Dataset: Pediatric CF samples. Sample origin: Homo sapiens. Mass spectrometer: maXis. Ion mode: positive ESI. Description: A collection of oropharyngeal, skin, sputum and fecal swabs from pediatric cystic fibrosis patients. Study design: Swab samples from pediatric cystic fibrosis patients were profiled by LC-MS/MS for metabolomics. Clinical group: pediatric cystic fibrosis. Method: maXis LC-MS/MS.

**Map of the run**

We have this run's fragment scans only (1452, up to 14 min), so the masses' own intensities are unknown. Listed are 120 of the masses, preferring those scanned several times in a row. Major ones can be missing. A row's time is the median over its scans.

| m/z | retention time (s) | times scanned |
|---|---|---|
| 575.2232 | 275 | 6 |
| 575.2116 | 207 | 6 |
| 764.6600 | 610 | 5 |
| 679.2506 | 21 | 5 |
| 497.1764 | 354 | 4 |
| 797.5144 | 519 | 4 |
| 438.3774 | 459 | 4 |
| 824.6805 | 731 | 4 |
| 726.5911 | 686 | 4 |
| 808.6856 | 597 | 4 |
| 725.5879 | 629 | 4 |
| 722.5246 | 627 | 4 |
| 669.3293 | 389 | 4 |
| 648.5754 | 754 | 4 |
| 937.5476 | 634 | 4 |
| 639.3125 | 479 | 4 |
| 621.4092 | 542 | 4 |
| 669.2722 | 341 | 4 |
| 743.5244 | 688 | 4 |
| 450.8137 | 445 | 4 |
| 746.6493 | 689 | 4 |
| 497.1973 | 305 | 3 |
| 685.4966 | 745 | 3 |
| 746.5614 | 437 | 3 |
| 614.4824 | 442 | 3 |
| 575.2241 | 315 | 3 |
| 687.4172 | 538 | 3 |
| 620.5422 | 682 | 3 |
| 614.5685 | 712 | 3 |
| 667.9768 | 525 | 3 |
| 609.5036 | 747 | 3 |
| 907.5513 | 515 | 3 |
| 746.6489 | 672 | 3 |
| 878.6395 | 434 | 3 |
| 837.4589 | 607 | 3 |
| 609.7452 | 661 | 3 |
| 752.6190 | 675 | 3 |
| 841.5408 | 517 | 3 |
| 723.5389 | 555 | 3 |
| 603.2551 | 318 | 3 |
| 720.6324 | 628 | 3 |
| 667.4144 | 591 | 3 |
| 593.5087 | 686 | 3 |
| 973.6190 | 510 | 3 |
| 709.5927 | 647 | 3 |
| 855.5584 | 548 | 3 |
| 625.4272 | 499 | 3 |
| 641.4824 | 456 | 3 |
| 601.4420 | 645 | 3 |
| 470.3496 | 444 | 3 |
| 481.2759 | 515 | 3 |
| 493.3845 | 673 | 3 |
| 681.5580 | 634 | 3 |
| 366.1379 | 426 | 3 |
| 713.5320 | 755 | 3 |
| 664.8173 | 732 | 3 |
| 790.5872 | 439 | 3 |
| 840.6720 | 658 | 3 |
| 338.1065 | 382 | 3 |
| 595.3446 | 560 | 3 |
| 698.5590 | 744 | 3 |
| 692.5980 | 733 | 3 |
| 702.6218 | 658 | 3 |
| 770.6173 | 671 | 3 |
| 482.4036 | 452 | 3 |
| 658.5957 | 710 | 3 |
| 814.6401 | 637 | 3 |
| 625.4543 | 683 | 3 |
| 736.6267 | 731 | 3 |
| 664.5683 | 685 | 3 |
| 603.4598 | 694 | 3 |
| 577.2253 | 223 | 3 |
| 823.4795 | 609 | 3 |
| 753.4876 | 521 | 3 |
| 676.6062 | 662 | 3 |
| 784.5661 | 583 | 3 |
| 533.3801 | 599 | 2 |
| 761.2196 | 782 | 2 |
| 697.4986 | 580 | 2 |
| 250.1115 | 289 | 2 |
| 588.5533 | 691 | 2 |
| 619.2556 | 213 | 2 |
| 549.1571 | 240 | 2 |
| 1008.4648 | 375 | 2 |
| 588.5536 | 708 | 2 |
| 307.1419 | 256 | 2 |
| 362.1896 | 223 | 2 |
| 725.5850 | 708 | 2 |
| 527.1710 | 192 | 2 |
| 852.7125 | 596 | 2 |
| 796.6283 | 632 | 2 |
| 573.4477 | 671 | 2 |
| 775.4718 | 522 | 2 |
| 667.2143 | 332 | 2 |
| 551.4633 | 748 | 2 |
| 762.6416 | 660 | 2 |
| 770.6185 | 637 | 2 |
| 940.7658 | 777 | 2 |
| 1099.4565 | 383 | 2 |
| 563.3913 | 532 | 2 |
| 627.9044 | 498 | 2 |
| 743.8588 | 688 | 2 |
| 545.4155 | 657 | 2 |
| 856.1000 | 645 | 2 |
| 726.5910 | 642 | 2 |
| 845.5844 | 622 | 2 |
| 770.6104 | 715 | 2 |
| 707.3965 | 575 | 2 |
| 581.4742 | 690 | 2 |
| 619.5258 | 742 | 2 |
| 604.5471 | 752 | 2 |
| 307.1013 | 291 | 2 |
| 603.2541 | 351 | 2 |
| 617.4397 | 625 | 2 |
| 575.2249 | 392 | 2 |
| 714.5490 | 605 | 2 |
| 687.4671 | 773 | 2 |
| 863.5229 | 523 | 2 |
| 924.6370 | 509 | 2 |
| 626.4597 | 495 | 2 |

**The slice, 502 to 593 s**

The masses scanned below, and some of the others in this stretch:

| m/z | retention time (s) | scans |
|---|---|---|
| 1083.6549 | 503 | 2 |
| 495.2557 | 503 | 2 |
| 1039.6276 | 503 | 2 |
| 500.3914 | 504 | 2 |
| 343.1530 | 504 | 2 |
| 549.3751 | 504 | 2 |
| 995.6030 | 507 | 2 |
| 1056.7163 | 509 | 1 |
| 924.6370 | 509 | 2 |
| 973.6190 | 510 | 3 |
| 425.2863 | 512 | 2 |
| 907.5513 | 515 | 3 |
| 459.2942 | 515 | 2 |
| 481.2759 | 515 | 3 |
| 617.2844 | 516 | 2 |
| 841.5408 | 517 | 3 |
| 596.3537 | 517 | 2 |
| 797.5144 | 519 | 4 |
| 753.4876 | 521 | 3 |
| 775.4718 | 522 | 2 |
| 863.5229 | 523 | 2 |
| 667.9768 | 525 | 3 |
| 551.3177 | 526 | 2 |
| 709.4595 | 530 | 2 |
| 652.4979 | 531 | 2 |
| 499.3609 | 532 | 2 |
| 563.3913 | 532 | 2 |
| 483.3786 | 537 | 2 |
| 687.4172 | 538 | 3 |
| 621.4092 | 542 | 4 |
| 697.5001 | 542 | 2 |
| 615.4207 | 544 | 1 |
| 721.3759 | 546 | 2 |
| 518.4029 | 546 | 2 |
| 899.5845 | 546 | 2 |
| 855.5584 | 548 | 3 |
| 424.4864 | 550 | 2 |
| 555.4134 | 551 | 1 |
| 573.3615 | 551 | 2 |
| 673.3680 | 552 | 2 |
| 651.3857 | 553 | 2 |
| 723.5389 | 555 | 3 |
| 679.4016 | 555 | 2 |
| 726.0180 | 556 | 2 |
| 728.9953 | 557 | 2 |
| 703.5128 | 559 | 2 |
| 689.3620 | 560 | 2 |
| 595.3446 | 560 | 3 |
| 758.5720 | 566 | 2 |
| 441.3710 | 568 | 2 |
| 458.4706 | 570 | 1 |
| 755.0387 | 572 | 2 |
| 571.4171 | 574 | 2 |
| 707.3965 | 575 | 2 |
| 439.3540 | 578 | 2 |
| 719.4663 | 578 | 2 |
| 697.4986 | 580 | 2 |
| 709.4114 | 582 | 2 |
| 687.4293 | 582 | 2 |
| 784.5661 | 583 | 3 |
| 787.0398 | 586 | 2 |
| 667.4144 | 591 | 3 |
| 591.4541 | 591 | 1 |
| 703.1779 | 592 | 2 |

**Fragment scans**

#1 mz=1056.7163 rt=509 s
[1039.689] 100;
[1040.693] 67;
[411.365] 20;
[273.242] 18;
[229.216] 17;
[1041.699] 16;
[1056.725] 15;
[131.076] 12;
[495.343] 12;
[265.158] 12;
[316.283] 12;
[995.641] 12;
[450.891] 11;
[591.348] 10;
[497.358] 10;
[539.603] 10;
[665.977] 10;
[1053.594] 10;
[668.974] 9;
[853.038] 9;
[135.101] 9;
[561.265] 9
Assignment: Mass differences fit NH3 to 1039.689. Low-mass fragments fit 135.101 C6H15O3+.

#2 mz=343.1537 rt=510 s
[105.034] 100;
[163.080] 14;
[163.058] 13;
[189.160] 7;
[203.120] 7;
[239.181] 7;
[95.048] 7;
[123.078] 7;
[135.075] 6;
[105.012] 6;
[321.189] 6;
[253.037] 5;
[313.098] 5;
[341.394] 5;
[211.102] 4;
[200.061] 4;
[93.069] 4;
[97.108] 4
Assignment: [M+H]+ of C20H22O5; a weak lead is Di(propylene glycol) dibenzoate, CC(COCC(C)OC(=O)c1ccccc1)OC(=O)c1ccccc1 or something close to it. This scan alone may not settle the call.
Candidates for C20H22O5 [M+H]+, with the chance of each:
Di(propylene glycol) dibenzoate, CC(COCC(C)OC(=O)c1ccccc1)OC(=O)c1ccccc1 (0.39)
3-(2-benzoyloxypropoxy)propyl benzoate, CC(COCCCOC(=O)c1ccccc1)OC(=O)c1ccccc1 (0.09)
2-(2-benzoyloxypropoxy)propyl benzoate, CC(COC(=O)c1ccccc1)OCC(C)OC(=O)c1ccccc1 (0.08)
none of these (0.44)
Assigned peaks:
105.034: C7H5O+

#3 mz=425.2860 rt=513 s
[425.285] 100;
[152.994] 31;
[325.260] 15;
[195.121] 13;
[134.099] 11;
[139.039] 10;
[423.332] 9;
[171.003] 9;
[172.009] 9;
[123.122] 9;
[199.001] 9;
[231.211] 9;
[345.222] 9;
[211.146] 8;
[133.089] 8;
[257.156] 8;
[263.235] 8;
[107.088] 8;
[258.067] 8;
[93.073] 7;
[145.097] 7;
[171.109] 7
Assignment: Tentative composition C22H42NaO6+. This scan alone may not settle the call.

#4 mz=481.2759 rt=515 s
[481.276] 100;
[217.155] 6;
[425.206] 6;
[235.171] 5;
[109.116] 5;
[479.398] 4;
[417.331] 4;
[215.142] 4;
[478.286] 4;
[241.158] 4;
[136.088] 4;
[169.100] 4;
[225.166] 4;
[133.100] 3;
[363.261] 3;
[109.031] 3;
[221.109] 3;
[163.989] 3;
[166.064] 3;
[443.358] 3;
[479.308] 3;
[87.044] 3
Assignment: Tentative composition C24H42NaO8+. Another ion of the same compound would help confirm this.

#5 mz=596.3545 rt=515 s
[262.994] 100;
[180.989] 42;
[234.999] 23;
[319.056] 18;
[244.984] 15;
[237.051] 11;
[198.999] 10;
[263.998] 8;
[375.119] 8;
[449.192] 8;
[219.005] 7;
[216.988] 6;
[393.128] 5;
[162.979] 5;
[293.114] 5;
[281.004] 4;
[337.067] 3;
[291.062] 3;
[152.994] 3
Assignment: Tentative composition C28H55NO10P+.
Assigned peaks:
319.056: C12H16O8P+
293.114: C12H22O6P+
281.004: C8H10O9P+
262.994: C8H8O8P+
244.984: C8H6O7P+
237.051: C8H14O6P+
234.999: C7H8O7P+
219.005: C7H8O6P+
216.988: C7H6O6P+
198.999: C4H8O7P+
180.989: C4H6O6P+
162.979: C4H4O5P+

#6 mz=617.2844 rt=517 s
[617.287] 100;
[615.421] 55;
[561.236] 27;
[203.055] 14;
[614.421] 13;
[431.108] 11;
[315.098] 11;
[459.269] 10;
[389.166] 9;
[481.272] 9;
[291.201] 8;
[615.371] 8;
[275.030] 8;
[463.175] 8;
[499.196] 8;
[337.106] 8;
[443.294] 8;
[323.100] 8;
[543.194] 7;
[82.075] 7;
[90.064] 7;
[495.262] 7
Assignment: Unknown.

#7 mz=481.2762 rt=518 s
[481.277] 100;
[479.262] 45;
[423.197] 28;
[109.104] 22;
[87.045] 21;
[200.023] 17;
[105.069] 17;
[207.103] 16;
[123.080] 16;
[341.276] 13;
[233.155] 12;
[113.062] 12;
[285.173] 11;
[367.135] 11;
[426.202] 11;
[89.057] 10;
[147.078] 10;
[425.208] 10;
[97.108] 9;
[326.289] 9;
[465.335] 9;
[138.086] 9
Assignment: Tentative composition C24H42NaO8+. Another ion of the same compound would help confirm this.

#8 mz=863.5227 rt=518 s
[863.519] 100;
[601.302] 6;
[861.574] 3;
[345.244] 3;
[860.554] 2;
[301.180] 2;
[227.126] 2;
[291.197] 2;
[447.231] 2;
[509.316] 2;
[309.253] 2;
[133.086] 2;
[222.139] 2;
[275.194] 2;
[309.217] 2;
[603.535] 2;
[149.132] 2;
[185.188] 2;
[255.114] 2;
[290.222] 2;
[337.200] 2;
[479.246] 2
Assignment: Low-mass fragments fit 149.132 C11H17+, 133.086 C6H13O3+. Commonly read as 133.086 (polyethylene glycol unit), though other structures fit.

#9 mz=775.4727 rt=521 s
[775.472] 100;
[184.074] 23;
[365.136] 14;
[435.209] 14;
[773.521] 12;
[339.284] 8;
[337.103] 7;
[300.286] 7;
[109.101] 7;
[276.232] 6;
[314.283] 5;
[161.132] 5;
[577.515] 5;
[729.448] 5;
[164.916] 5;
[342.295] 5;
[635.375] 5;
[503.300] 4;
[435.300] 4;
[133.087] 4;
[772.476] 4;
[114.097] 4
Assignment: Low-mass fragments fit 161.132 C12H17+, 109.101 C8H13+.

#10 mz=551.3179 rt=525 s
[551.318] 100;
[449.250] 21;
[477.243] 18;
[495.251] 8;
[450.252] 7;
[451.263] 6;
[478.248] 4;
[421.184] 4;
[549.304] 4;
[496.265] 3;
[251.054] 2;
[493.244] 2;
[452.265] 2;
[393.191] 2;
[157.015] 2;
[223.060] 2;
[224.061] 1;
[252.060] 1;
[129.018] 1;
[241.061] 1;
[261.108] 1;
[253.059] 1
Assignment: Ion C28H48NaO9+, likely [M+Na]+ of C28H48O9; structure open. Another ion of the same compound would help confirm this.
Assigned peaks:
551.318: C28H48NaO9+ (precursor)
496.265: C24H41NaO9+•
477.243: C24H38NaO8+ (loss of C4H10O)
451.263: C23H40NaO7+
421.184: C20H30NaO8+
261.108: C13H18NaO4+
251.054: C12H11O6+
223.060: C11H11O5+
129.018: C5H5O4+

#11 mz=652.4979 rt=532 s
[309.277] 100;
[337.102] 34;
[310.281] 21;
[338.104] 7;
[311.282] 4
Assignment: [M+NH4]+ of C34H66O10; a weak lead is CCCCCCCCC=CCCCCCCCC(=O)OCCOCCOCCOCCOCCOCCOCCOCCO or something close to it. Likely class: Fatty Acyls.
Assigned peaks:
309.277: C20H37O2+

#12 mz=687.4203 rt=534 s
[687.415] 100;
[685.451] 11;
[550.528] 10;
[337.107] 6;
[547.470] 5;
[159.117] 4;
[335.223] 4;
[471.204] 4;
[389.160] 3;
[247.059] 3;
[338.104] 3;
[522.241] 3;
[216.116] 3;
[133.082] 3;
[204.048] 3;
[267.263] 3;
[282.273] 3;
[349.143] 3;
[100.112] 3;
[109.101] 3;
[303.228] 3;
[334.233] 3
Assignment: Low-mass fragments fit 159.117 C12H15+, 109.101 C8H13+, 100.112 C6H14N+.

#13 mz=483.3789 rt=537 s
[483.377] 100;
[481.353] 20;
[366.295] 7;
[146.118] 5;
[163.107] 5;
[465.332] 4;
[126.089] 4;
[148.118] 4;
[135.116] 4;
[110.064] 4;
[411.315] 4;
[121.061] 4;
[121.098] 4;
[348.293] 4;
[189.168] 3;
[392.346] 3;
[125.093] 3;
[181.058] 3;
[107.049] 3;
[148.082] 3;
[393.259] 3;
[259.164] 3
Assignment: Tentative composition C30H52NaO3+. This scan alone may not settle the call.

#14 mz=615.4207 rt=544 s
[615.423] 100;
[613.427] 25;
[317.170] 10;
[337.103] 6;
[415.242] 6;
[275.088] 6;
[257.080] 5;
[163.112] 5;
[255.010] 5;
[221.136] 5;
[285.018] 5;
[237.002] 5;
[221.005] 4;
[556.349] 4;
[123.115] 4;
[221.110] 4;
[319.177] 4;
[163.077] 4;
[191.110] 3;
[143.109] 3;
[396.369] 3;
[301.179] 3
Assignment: Mass differences fit C3H9N to 556.349. Low-mass fragments fit 163.112 C11H15O+.

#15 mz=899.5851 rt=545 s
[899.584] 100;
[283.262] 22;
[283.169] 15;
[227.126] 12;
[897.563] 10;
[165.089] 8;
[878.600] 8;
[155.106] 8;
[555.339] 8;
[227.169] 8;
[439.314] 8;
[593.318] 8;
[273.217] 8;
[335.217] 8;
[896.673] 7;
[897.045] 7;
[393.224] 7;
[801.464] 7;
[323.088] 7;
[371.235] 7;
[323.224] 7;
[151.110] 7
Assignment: Low-mass fragments fit 155.106 C9H15O2+.

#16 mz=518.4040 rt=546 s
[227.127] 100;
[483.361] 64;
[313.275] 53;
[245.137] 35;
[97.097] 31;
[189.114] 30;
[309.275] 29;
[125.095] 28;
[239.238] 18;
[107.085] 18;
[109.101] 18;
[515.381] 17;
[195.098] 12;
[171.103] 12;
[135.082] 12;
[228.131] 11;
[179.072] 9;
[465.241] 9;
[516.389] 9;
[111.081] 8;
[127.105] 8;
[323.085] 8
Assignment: Composition C28H56NO7+; not identified further.

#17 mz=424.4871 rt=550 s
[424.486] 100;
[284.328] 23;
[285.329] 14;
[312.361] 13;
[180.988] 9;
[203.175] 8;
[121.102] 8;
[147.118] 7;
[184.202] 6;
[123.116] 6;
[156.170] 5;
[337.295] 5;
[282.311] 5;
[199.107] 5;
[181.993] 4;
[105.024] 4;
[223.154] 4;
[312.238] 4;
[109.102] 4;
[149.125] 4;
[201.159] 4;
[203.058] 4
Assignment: Tentative composition C29H62N+.

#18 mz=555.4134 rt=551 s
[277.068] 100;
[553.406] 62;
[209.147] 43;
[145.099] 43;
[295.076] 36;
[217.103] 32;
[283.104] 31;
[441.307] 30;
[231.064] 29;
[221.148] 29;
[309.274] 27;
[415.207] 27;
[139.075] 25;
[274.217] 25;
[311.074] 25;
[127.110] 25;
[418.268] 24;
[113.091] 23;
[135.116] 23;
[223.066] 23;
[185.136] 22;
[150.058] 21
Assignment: Low-mass fragments fit 139.075 C8H11O2+, 135.116 C10H15+.

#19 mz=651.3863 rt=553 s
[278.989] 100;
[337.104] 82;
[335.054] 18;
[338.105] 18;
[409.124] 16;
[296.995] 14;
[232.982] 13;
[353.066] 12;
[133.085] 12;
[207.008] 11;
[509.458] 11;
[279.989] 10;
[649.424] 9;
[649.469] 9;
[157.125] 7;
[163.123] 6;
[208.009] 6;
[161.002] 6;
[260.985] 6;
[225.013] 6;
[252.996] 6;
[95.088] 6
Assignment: Low-mass fragments fit 163.123 C10H15N2+.

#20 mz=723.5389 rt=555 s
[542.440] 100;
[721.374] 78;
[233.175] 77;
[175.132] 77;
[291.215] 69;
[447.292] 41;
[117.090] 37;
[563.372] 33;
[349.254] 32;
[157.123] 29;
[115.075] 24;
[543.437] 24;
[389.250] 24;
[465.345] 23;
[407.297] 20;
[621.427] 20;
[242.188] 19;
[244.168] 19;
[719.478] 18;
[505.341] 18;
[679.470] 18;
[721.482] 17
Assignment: Tentative composition C42H75O9+. Another ion of the same compound would help confirm this.

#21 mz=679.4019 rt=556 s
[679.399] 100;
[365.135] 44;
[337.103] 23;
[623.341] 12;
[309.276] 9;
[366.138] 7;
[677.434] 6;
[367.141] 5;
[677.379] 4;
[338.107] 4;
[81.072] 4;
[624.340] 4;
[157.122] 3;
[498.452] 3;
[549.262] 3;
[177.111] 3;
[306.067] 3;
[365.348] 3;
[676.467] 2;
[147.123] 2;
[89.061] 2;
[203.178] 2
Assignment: Mass differences fit C4H8 to 623.341. Low-mass fragments fit 157.122 C9H17O2+, 147.123 C5H15N4O+.

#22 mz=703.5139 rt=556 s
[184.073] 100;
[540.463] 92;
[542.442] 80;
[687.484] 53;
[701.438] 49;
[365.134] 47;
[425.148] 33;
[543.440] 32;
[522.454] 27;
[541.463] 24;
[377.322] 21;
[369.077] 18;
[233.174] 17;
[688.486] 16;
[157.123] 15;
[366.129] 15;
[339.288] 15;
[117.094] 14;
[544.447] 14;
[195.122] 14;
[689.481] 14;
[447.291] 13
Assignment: Mass differences fit C6H10O5 to 541.463. Low-mass fragments fit 157.123 C9H17O2+.

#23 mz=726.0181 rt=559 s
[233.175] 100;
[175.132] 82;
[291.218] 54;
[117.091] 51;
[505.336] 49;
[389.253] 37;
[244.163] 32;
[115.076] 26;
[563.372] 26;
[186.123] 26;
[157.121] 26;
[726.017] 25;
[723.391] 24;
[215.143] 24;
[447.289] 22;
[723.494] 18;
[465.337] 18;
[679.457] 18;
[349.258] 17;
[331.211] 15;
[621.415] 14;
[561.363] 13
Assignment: Low-mass fragments fit 117.091 C6H13O2+.

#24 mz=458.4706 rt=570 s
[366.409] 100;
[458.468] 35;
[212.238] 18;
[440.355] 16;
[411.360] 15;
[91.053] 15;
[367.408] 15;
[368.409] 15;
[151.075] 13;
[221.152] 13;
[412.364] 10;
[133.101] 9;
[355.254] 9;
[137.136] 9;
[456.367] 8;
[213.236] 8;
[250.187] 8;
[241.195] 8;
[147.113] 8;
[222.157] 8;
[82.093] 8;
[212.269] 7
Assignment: Ion C32H60N+, likely [M]+ of C32H60N; structure open.

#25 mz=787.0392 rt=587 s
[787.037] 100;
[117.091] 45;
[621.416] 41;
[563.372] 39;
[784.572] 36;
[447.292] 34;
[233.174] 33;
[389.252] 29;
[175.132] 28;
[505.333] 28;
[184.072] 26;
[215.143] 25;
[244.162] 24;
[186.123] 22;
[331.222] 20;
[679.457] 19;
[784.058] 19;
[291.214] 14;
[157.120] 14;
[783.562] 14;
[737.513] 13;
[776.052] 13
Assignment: Low-mass fragments fit 117.091 C6H13O2+.

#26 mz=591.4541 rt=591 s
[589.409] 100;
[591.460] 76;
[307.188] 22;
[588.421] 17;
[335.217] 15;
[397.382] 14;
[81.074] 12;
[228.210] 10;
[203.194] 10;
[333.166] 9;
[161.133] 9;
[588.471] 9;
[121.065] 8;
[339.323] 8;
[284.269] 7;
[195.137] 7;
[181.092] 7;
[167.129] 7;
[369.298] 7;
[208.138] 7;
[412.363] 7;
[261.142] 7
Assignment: Tentative composition C34H64NaO6+. This scan alone may not settle the call.

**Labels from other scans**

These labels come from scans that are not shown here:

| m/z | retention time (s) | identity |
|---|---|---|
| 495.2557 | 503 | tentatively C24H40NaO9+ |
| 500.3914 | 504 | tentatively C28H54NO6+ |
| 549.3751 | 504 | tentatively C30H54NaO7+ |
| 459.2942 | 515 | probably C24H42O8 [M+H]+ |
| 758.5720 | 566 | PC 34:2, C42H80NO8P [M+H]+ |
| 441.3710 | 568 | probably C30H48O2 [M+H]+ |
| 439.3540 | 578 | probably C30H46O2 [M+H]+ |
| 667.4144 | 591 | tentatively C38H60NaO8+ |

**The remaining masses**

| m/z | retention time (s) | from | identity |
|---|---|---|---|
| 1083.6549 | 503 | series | probably a PEG-type polymer or detergent, one of a series with steps of C2H4O |
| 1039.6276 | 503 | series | probably a PEG-type polymer or detergent, one of a series with steps of C2H4O |
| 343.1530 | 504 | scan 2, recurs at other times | tentatively Di(propylene glycol) dibenzoate or an isomer, C20H22O5 [M+H]+, usually a lab contaminant (perhaps background, or a peak's tail) |
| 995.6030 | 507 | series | probably a PEG-type polymer or detergent, one of a series with steps of C2H4O |
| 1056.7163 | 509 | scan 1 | unknown |
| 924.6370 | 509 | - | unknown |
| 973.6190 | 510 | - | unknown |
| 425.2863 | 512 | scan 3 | tentatively C22H42NaO6+ |
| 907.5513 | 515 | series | probably a PEG-type polymer or detergent, one of a series with steps of C2H4O |
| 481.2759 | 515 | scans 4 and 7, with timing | probably [M+Na]+ of the molecule that gives 459.2942 (C24H42O8) |
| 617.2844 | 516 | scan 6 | unknown |
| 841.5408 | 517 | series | probably a PEG-type polymer or detergent, one of a series with steps of C2H4O |
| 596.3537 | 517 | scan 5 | tentatively C28H55NO10P+ |
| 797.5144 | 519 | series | probably a PEG-type polymer or detergent, one of a series with steps of C2H4O |
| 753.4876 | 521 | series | probably a PEG-type polymer or detergent, one of a series with steps of C2H4O |
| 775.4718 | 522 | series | probably a PEG-type polymer or detergent, one of a series with steps of C2H4O |
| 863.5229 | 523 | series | probably a PEG-type polymer or detergent, one of a series with steps of C2H4O |
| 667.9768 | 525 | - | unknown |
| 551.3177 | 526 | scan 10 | probably C28H48O9 [M+Na]+ |
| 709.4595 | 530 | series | probably a PEG-type polymer or detergent, one of a series with steps of C2H4O |
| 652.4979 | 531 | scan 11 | tentatively CCCCCCCCC=CCCCCCCCC(=O)OCCOCCOCCOCCOCCOCCOCCOCCO or an isomer, C34H66O10 [M+NH4]+, usually a lab contaminant |
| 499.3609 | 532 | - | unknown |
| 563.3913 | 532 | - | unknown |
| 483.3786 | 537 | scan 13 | tentatively C30H52NaO3+ |
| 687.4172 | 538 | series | probably a PEG-type polymer or detergent, one of a series with steps of C2H4O |
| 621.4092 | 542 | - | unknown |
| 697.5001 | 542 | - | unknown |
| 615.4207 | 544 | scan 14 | unknown |
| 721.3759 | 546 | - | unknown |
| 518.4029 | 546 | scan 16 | probably C28H56NO7+ |
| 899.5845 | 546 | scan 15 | unknown |
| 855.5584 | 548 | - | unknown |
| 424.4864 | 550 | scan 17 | tentatively C29H62N+ |
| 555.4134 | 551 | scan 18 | unknown |
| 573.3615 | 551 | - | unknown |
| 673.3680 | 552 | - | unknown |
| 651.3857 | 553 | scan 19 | unknown |
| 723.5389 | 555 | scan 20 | tentatively C42H75O9+ |
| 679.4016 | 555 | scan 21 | unknown |
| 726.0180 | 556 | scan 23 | unknown |
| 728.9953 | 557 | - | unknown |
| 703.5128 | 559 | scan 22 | unknown |
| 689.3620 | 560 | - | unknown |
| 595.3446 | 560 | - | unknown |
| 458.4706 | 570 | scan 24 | probably C32H60N [M]+ |
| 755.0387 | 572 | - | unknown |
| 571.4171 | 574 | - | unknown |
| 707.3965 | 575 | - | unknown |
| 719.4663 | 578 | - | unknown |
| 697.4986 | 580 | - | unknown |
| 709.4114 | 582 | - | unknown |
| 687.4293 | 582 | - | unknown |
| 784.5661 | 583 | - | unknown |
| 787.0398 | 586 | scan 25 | unknown |
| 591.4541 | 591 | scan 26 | tentatively C34H64NaO6+ |
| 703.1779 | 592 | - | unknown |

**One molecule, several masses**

- At 515 s, 2 masses probably come from one molecule, C24H42O8: 459.2942 [M+H]+ and 481.2759 [M+Na]+.